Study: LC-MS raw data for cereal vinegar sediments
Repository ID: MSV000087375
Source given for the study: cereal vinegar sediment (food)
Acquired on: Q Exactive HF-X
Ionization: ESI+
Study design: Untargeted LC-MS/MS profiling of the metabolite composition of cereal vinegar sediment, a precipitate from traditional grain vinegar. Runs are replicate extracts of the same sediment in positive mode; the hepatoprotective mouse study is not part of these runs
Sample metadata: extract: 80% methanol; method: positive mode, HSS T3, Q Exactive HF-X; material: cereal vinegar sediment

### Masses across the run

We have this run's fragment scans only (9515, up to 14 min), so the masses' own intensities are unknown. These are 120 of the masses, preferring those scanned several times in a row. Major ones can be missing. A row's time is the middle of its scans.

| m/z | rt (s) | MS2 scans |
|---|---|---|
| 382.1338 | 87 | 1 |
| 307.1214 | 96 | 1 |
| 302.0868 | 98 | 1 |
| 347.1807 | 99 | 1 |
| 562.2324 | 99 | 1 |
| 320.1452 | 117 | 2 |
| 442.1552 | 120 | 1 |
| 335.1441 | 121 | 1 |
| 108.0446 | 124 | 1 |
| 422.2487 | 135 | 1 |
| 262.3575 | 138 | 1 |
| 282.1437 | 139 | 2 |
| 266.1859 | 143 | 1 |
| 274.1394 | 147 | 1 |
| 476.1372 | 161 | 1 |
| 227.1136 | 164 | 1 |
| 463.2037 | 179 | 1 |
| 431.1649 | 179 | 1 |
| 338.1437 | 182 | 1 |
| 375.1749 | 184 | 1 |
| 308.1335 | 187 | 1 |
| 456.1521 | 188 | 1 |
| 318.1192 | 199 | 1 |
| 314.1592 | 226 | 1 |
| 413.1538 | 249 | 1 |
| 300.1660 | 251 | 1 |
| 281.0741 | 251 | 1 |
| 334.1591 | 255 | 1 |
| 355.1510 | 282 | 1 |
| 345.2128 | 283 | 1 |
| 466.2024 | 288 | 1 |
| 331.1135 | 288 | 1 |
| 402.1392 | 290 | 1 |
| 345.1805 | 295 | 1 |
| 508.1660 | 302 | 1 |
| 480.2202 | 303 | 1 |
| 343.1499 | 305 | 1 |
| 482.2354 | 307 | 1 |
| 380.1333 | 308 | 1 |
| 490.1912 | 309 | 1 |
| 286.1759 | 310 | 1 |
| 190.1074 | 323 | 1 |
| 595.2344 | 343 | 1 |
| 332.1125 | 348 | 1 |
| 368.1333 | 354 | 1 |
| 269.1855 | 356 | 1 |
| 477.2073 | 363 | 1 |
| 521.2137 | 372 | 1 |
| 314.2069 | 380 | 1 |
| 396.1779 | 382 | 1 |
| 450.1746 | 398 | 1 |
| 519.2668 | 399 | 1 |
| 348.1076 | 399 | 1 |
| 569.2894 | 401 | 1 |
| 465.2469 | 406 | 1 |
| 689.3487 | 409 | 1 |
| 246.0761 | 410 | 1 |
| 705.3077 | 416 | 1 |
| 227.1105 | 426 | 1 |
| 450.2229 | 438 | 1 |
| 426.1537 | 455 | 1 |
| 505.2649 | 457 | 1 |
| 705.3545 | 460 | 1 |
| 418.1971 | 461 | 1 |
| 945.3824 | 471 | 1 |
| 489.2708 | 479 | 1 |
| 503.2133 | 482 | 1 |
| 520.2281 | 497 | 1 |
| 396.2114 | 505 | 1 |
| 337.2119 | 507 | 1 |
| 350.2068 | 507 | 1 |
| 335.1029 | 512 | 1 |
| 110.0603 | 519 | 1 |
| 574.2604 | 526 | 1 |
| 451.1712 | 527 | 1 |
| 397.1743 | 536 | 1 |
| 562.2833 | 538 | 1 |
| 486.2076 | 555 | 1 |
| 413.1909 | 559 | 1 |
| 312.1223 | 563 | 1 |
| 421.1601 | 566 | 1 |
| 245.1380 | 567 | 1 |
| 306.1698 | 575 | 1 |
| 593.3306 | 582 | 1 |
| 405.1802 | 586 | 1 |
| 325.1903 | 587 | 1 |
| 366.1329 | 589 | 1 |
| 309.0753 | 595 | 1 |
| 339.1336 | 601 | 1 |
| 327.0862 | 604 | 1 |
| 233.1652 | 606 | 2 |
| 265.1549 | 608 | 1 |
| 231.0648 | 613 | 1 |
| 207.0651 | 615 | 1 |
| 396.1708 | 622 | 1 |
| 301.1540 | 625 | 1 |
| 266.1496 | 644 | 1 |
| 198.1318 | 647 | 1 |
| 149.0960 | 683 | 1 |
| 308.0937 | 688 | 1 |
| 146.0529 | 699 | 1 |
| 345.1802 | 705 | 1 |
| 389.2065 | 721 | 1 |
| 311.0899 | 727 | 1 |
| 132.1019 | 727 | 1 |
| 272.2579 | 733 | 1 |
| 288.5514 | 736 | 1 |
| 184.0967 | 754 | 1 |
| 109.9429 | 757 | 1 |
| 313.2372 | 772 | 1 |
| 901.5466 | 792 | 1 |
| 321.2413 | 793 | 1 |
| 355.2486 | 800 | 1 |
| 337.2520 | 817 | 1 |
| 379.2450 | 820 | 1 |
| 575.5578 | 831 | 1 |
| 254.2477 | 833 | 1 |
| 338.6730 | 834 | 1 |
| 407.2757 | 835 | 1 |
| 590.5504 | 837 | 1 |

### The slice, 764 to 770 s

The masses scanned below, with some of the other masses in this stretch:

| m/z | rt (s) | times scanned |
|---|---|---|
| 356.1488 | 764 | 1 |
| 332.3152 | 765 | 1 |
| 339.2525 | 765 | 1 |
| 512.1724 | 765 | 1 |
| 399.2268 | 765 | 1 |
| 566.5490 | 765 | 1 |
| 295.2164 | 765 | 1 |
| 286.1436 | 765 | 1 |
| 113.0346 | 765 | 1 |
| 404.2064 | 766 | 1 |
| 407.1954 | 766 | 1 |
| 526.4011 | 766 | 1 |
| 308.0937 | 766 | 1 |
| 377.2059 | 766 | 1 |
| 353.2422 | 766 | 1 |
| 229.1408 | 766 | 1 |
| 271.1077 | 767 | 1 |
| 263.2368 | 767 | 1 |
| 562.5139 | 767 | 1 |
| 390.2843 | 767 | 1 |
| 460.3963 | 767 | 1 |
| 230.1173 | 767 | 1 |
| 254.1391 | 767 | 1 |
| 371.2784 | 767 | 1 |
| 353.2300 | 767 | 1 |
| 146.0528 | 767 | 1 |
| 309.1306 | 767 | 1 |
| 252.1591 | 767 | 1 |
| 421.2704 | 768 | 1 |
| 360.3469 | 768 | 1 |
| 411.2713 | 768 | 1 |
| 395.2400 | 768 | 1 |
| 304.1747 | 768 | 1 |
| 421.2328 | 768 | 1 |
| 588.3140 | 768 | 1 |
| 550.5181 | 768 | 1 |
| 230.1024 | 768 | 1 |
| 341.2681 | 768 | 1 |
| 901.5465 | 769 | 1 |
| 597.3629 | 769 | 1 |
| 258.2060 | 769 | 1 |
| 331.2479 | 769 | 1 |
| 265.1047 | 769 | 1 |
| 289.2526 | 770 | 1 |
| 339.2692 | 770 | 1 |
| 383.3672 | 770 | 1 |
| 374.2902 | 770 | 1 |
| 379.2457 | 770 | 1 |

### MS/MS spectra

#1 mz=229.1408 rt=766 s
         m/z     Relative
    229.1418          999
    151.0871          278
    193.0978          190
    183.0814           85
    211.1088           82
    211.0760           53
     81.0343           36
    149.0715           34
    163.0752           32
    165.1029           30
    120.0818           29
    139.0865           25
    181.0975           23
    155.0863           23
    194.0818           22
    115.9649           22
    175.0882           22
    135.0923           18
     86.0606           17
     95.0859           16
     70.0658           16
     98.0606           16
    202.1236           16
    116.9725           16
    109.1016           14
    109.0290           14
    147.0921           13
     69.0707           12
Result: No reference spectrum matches. No formula scored well.

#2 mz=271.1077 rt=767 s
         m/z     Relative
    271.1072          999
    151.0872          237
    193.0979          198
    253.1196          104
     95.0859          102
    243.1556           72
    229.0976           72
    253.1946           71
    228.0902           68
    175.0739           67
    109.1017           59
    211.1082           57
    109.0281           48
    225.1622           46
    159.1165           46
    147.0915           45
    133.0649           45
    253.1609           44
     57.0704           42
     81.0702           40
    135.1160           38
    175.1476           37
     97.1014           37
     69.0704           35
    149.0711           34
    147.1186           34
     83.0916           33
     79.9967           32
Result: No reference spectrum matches. No formula scored well. Precursor loses C2H2O to 229.0976. Small ions: 151.0872 C8H11N2O+, 109.1017 C8H13+, 97.1014 C7H13+, 95.0859 C7H11+, 81.0702 C6H9+, 69.0704 C5H9+, 57.0704 C4H9+.

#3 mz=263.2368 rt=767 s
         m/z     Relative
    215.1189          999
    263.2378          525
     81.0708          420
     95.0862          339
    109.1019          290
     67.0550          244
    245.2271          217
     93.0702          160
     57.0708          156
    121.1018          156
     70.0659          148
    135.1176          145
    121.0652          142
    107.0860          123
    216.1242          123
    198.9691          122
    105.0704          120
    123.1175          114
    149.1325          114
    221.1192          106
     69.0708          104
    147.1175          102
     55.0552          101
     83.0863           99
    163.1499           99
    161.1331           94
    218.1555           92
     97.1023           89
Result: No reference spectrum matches. No formula scored well. Precursor loses H2O to 245.2271. Small ions: 161.1331 C12H17+, 147.1175 C11H15+, 135.1176 C10H15+, 123.1175 C9H15+, 121.1018 C9H13+, 121.0652 C8H9O+, 109.1019 C8H13+, 107.0860 C8H11+, 105.0704 C8H9+, 95.0862 C7H11+, 93.0702 C7H9+, 83.0863 C6H11+, 81.0708 C6H9+, 69.0708 C5H9+, 67.0550 C5H7+.

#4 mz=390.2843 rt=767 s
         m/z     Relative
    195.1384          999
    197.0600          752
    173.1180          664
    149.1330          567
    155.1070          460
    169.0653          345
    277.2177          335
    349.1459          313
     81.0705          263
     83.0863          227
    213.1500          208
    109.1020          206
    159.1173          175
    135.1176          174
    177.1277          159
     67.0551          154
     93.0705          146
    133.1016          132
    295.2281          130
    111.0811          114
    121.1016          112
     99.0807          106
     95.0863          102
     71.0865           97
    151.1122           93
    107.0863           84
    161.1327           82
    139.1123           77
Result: Ion C20H40NO6+, likely [M+NH4]+ of C20H36O6; structure open. (p = 0.84).
Fragment ions:
67.0551 C5H7+
71.0865 C5H11+
81.0705 C6H9+
83.0863 C6H11+
93.0705 C7H9+
95.0863 C7H11+
99.0807 C6H11O+
107.0863 C8H11+
109.1020 C8H13+
111.0811 C7H11O+
121.1016 C9H13+
133.1016 C10H13+
135.1176 C10H15+
139.1123 C9H15O+
149.1330 C11H17+
151.1122 C10H15O+
155.1070 C9H15O2+
159.1173 C12H15+
161.1327 C12H17+
169.0653 C12H9O+
173.1180 C9H17O3+
177.1277 C12H17O+
195.1384 C12H19O2+
213.1500 C12H21O3+
277.2177 C18H29O2+
295.2281 C18H31O3+

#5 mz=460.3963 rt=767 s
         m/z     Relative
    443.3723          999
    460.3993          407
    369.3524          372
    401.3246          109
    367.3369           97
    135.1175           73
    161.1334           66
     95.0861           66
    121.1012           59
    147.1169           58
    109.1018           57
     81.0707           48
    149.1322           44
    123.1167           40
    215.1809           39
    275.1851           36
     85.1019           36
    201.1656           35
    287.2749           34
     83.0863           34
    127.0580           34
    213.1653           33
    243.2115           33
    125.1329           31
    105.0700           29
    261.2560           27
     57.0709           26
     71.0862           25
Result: Best ion formula, uncertain: C30H54NS+. (p = 0.81).
Fragment ions:
81.0707 C6H9+
95.0861 C7H11+
109.1018 C8H13+
121.1012 C9H13+
123.1167 C9H15+
135.1175 C10H15+
147.1169 C11H15+
149.1322 C11H17+
161.1334 C12H17+
367.3369 C27H43+
369.3524 C27H45+ loss of C3H9NS
401.3246 C27H45S+ loss of C3H9N
443.3723 C30H51S+ loss of NH3
460.3993 C30H54NS+ (precursor)

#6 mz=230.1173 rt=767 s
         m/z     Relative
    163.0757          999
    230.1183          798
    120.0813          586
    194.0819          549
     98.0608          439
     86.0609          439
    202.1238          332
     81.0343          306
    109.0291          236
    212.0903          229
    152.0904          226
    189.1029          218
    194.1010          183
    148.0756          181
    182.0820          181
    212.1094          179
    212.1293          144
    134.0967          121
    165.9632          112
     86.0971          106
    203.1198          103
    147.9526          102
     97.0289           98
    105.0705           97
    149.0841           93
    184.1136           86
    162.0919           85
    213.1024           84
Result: The ion is C14H16NO2+. (p = 0.99).
Fragment ions:
81.0343 C5H5O+
86.0609 C4H8NO+
97.0289 C5H5O2+
98.0608 C5H8NO+
105.0705 C8H9+
109.0291 C6H5O2+
120.0813 C8H10N+
134.0967 C9H12N+ loss of C5H4O2
148.0756 C9H10NO+ loss of C5H6O
162.0919 C10H12NO+ loss of C4H4O
163.0757 C10H11O2+ loss of C4H5N
184.1136 C13H14N+ loss of CH2O2
202.1238 C13H16NO+ loss of CO
230.1183 C14H16NO2+ (precursor)

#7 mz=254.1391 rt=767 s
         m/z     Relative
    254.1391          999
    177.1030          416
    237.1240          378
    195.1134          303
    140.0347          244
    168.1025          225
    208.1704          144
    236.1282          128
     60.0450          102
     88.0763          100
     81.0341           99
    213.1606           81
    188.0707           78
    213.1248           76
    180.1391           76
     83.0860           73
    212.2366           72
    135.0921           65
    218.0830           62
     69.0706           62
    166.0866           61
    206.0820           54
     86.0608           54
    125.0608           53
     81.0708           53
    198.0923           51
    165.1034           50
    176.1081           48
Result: The ion is C13H20NO4+.

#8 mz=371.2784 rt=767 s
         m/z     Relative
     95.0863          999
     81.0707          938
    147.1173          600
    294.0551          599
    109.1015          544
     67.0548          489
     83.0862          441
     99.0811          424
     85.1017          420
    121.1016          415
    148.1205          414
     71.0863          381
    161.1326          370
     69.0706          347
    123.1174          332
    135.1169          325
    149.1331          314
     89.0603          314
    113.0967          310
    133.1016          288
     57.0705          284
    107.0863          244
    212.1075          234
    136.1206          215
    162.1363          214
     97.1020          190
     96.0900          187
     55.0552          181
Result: Ion C21H39O5+, likely [M+H]+ of C21H38O5; structure open. (p = 0.84).
Fragment ions:
55.0552 C4H7+
57.0705 C4H9+
67.0548 C5H7+
69.0706 C5H9+
71.0863 C5H11+
81.0707 C6H9+
83.0862 C6H11+
85.1017 C6H13+
95.0863 C7H11+
97.1020 C7H13+
99.0811 C6H11O+
107.0863 C8H11+
109.1015 C8H13+
113.0967 C7H13O+
121.1016 C9H13+
123.1174 C9H15+
133.1016 C10H13+
135.1169 C10H15+
147.1173 C11H15+
149.1331 C11H17+
161.1326 C12H17+

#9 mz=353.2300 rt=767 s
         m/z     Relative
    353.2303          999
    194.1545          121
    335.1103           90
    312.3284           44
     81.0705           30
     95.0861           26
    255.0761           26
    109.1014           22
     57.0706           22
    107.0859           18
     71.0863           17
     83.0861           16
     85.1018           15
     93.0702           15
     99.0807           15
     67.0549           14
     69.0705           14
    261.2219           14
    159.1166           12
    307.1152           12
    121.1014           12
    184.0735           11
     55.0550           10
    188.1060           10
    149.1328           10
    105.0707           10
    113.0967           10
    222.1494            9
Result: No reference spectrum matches. No formula scored well. Small ions: 149.1328 C11H17+, 121.1014 C9H13+, 113.0967 C7H13O+, 109.1014 C8H13+, 107.0859 C8H11+, 105.0707 C8H9+, 99.0807 C6H11O+, 95.0861 C7H11+, 93.0702 C7H9+, 85.1018 C6H13+, 83.0861 C6H11+, 81.0705 C6H9+, 71.0863 C5H11+, 69.0705 C5H9+, 67.0549 C5H7+, 57.0706 C4H9+, 55.0550 C4H7+.

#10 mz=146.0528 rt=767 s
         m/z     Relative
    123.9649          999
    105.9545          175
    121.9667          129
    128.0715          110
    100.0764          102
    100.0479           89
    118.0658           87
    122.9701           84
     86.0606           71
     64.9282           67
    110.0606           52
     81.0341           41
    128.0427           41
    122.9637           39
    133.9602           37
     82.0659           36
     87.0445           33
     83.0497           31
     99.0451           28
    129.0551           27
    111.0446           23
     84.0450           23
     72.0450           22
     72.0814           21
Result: Best ion formula, uncertain: C6H9O4+. What was isolated is the M+1 isotope of that ion.

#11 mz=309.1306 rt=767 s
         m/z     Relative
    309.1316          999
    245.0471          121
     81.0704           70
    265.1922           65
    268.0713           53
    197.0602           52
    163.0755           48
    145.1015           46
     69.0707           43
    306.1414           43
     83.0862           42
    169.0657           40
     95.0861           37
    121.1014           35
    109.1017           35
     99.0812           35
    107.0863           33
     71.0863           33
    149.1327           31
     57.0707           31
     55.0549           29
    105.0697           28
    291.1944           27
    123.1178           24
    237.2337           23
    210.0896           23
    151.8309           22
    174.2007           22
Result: Best ion formula, uncertain: C14H22NaO6+. This ion alone may not settle the call. (p = 0.76).
Fragment ions:
55.0549 C4H7+
57.0707 C4H9+
69.0707 C5H9+
71.0863 C5H11+
81.0704 C6H9+
83.0862 C6H11+
95.0861 C7H11+
99.0812 C6H11O+
105.0697 C8H9+
107.0863 C8H11+
109.1017 C8H13+
121.1014 C9H13+
123.1178 C9H15+
145.1015 C11H13+
149.1327 C11H17+
163.0755 C10H11O2+
169.0657 C12H9O+
210.0896 C11H14O4+•
309.1316 C14H22NaO6+ (precursor)

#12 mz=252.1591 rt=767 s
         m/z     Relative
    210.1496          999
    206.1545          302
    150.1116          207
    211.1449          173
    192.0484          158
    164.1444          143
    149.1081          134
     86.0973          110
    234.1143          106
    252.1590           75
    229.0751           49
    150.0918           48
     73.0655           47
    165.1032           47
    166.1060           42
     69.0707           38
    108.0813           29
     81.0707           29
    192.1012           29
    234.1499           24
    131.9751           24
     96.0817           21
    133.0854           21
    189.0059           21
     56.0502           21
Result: Ion C14H22NO3+, likely [M+H]+ of C14H21NO3; structure open. (p = 0.91).
Fragment ions:
73.0655 C4H9O+
86.0973 C5H12N+
150.0918 C9H12NO+
164.1444 C11H18N+ loss of C3H4O3
206.1545 C13H20NO+ loss of CH2O2
210.1496 C12H20NO2+ loss of C2H2O
252.1590 C14H22NO3+ (precursor)

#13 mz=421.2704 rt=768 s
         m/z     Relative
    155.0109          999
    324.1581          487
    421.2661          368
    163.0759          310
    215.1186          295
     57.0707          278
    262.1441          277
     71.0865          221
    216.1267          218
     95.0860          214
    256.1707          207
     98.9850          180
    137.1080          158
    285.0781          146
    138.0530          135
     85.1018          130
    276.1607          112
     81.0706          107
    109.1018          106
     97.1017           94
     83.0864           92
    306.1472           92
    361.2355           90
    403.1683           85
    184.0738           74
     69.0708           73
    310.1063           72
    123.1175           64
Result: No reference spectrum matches. No formula scored well. Small ions: 137.1080 C8H13N2+, 123.1175 C9H15+, 109.1018 C8H13+, 97.1017 C7H13+, 95.0860 C7H11+, 85.1018 C6H13+, 83.0864 C6H11+, 81.0706 C6H9+, 57.0707 C4H9+.

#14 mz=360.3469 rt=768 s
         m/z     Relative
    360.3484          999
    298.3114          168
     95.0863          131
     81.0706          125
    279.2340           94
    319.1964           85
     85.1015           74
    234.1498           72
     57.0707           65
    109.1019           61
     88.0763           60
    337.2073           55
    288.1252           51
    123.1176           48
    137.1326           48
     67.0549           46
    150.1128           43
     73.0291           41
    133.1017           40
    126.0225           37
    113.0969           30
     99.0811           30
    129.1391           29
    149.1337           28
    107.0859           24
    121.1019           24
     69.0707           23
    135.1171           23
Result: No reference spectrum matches. Tentative formulas, best first: C21H46NO3+ 0.68. If C21H46NO3+: fragments: 298.3114 C19H40NO+, 150.1128 C6H16NO3+, 149.1337 C11H17+, 137.1326 C10H17+, 135.1171 C10H15+, 133.1017 C10H13+, 123.1176 C9H15+, 121.1019 C9H13+, 113.0969 C7H13O+, 109.1019 C8H13+, 107.0859 C8H11+, 99.0811 C6H11O+, 95.0863 C7H11+, 88.0763 C4H10NO+, 85.1015 C6H13+, 81.0706 C6H9+, 73.0291 C3H5O2+, 69.0707 C5H9+, 67.0549 C5H7+, 57.0707 C4H9+.

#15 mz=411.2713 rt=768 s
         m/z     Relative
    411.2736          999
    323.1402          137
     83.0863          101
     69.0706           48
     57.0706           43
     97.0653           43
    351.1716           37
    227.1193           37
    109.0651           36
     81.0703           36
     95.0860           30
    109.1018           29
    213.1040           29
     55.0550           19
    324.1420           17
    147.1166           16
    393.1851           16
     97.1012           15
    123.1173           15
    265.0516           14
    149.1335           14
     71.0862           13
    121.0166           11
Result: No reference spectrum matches. No formula scored well. Small ions: 149.1335 C11H17+, 123.1173 C9H15+, 109.1018 C8H13+, 109.0651 C7H9O+, 97.1012 C7H13+, 97.0653 C6H9O+, 95.0860 C7H11+, 83.0863 C6H11+, 81.0703 C6H9+, 71.0862 C5H11+, 69.0706 C5H9+, 57.0706 C4H9+, 55.0550 C4H7+.

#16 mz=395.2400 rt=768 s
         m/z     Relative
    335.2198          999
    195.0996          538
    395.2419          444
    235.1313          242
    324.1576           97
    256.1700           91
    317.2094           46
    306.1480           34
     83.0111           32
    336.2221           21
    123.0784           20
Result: Elutes with scan 4, and the two masses fit one molecule, C20H36O6, as [M+NH4]+ there and [M+Na]+ here. So this ion is probably C20H36NaO6+.
Fragment ions:
195.0996 C9H16NaO3+
235.1313 C12H20NaO3+
317.2094 C18H30NaO3+ loss of C2H6O3
335.2198 C18H32NaO4+ loss of C2H4O2
395.2419 C20H36NaO6+ (precursor)
Possible structures for C20H36O6 [M+Na]+ (probability):
CCCCCC(O)C(C=CC(O)CCCCCCCC(=O)O)OC(C)=O (in silico) 7%
CCCCCC(OC(C)=O)C(O)C=CC(O)CCCCCCCC(=O)O (in silico) 3%
none of these 90%

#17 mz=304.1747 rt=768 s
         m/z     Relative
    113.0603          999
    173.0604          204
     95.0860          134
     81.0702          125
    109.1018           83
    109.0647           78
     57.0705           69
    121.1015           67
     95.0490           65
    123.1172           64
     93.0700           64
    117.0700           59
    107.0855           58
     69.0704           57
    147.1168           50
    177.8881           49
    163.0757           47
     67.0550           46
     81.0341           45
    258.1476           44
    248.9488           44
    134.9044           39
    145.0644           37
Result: Best ion formula, uncertain: C14H26NO6+. This scan alone may not settle the call. (p = 0.76).
Fragment ions:
57.0705 C4H9+
67.0550 C5H7+
69.0704 C5H9+
81.0341 C5H5O+
81.0702 C6H9+
93.0700 C7H9+
95.0490 C6H7O+
95.0860 C7H11+
107.0855 C8H11+
109.0647 C7H9O+
109.1018 C8H13+
113.0603 C6H9O2+
117.0700 C9H9+
121.1015 C9H13+
123.1172 C9H15+
147.1168 C11H15+
163.0757 C10H11O2+
173.0604 C11H9O2+

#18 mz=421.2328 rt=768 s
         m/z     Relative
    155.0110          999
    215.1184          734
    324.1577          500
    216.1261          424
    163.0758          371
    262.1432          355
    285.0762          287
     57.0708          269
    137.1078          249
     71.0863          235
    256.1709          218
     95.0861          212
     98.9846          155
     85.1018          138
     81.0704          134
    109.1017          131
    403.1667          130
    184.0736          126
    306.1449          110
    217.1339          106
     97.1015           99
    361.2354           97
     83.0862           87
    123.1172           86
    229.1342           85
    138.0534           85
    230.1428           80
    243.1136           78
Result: The ion is C22H33N2O6+. This ion alone may not settle the call. (p = 0.91).
Fragment ions:
57.0708 C4H9+
71.0863 C5H11+
81.0704 C6H9+
83.0862 C6H11+
85.1018 C6H13+
95.0861 C7H11+
97.1015 C7H13+
109.1017 C8H13+
123.1172 C9H15+
137.1078 C8H13N2+
163.0758 C10H11O2+
215.1184 C13H15N2O+
216.1261 C13H16N2O+•
217.1339 C13H17N2O+
229.1342 C14H17N2O+
243.1136 C14H15N2O2+
256.1709 C17H22NO+
324.1577 C17H24O6+•

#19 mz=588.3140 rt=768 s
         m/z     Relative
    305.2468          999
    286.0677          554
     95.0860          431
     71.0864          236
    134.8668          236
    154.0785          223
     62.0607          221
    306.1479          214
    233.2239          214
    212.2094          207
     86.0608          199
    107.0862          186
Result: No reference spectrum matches. No formula scored well. Small ions: 107.0862 C8H11+, 95.0860 C7H11+, 86.0608 C4H8NO+, 71.0864 C5H11+, 62.0607 C2H8NO+.

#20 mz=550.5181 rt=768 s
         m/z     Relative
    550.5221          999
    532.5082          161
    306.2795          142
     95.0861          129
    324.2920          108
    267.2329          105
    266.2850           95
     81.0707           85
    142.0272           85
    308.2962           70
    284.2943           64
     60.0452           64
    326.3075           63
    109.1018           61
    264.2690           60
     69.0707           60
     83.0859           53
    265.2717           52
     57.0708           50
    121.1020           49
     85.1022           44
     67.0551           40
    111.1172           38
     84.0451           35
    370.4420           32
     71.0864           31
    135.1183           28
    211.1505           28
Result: Best ion formula, uncertain: C35H68NO3+. (p = 0.72).
Fragment ions:
57.0708 C4H9+
60.0452 C2H6NO+
67.0551 C5H7+
69.0707 C5H9+
71.0864 C5H11+
81.0707 C6H9+
83.0859 C6H11+
84.0451 C4H6NO+
85.1022 C6H13+
95.0861 C7H11+
109.1018 C8H13+
111.1172 C8H15+
121.1020 C9H13+
135.1183 C10H15+
264.2690 C18H34N+
266.2850 C18H36N+
267.2329 C17H31O2+
306.2795 C20H36NO+
308.2962 C20H38NO+
324.2920 C20H38NO2+
326.3075 C20H40NO2+
550.5221 C35H68NO3+ (precursor)

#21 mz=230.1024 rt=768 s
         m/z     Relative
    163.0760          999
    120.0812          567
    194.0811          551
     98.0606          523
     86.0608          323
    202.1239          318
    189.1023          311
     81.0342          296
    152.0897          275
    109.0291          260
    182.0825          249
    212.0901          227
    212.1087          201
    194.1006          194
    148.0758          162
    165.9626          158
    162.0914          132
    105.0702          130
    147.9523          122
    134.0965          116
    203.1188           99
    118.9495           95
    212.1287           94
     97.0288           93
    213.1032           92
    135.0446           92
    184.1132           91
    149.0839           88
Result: Best ion formula, uncertain: C10H16NO5+. (p = 0.58).
Fragment ions:
81.0342 C5H5O+
86.0608 C4H8NO+
97.0288 C5H5O2+
98.0606 C5H8NO+
105.0702 C8H9+
109.0291 C6H5O2+
120.0812 C8H10N+
134.0965 C9H12N+ loss of CH4O5
135.0446 C8H7O2+
148.0758 C9H10NO+
182.0825 C9H12NO3+ loss of CH4O2
194.0811 C10H12NO3+ loss of 2 H2O

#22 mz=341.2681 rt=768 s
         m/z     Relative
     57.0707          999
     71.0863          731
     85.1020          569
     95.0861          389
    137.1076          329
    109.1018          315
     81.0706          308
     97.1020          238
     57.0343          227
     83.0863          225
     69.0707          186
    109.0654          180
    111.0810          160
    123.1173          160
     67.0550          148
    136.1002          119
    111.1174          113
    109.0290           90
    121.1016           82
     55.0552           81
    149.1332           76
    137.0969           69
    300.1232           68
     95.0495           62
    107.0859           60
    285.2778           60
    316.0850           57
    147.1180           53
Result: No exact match. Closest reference: MG 14:0 ([M+H-H2O]+ 285.2424), shifted by +56.0262 (+C3H4O). Ion formula C20H37O4+. The link is tentative.
Fragment ions:
55.0552 C4H7+
57.0343 C3H5O+
57.0707 C4H9+
67.0550 C5H7+
69.0707 C5H9+
71.0863 C5H11+
81.0706 C6H9+
83.0863 C6H11+
85.1020 C6H13+
95.0861 C7H11+
97.1020 C7H13+
109.0290 C6H5O2+
109.1018 C8H13+
111.0810 C7H11O+
111.1174 C8H15+
121.1016 C9H13+
123.1173 C9H15+
137.0969 C9H13O+

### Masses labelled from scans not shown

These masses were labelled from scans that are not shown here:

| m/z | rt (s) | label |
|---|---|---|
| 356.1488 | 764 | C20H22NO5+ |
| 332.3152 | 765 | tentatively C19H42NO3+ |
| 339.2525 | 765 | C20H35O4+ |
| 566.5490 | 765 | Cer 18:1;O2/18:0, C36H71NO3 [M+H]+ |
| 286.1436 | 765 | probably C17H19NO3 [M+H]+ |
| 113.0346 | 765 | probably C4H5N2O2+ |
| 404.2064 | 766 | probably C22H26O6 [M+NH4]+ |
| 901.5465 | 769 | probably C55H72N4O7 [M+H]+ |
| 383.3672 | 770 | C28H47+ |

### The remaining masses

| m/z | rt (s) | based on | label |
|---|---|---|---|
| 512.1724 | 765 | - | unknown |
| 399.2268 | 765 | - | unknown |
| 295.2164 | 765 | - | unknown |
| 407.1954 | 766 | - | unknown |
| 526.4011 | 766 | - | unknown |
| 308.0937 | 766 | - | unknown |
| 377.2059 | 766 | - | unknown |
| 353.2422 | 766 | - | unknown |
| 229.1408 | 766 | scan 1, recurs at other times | unknown (perhaps background, or a peak's tail) |
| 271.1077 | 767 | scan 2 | unknown |
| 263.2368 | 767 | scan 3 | unknown |
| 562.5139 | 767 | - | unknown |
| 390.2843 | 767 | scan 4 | probably C20H36O6 [M+NH4]+ |
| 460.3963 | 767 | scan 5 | tentatively C30H54NS+ |
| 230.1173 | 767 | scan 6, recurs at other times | C14H16NO2+ (perhaps background, or a peak's tail) |
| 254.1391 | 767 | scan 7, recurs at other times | probably C13H20NO4+ (perhaps background, or a peak's tail) |
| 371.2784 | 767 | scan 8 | probably C21H38O5 [M+H]+ |
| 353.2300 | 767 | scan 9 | unknown |
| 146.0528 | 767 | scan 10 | perhaps an isotope peak of C6H9O4+ |
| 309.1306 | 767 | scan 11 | tentatively C14H22NaO6+ |
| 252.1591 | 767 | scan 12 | probably C14H21NO3 [M+H]+ |
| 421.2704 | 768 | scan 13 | unknown |
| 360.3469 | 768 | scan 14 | unknown |
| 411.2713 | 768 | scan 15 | unknown |
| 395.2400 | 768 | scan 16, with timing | probably [M+Na]+ of the molecule that gives 390.2843 (C20H36O6) |
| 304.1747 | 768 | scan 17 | tentatively C14H26NO6+ |
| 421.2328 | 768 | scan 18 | probably C22H33N2O6+ |
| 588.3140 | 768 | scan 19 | unknown |
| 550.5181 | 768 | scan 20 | tentatively C35H68NO3+ |
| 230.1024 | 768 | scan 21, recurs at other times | tentatively C10H16NO5+ (perhaps background, or a peak's tail) |
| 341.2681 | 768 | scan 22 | C20H37O4+ |
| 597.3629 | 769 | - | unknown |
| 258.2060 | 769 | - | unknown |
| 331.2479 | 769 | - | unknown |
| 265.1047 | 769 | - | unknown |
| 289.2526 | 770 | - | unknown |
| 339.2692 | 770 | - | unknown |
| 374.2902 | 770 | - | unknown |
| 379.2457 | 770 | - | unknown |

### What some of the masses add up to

- At 767 s, 2 masses probably come from one molecule, C20H36O6: 390.2843 [M+NH4]+ and 395.2400 [M+Na]+.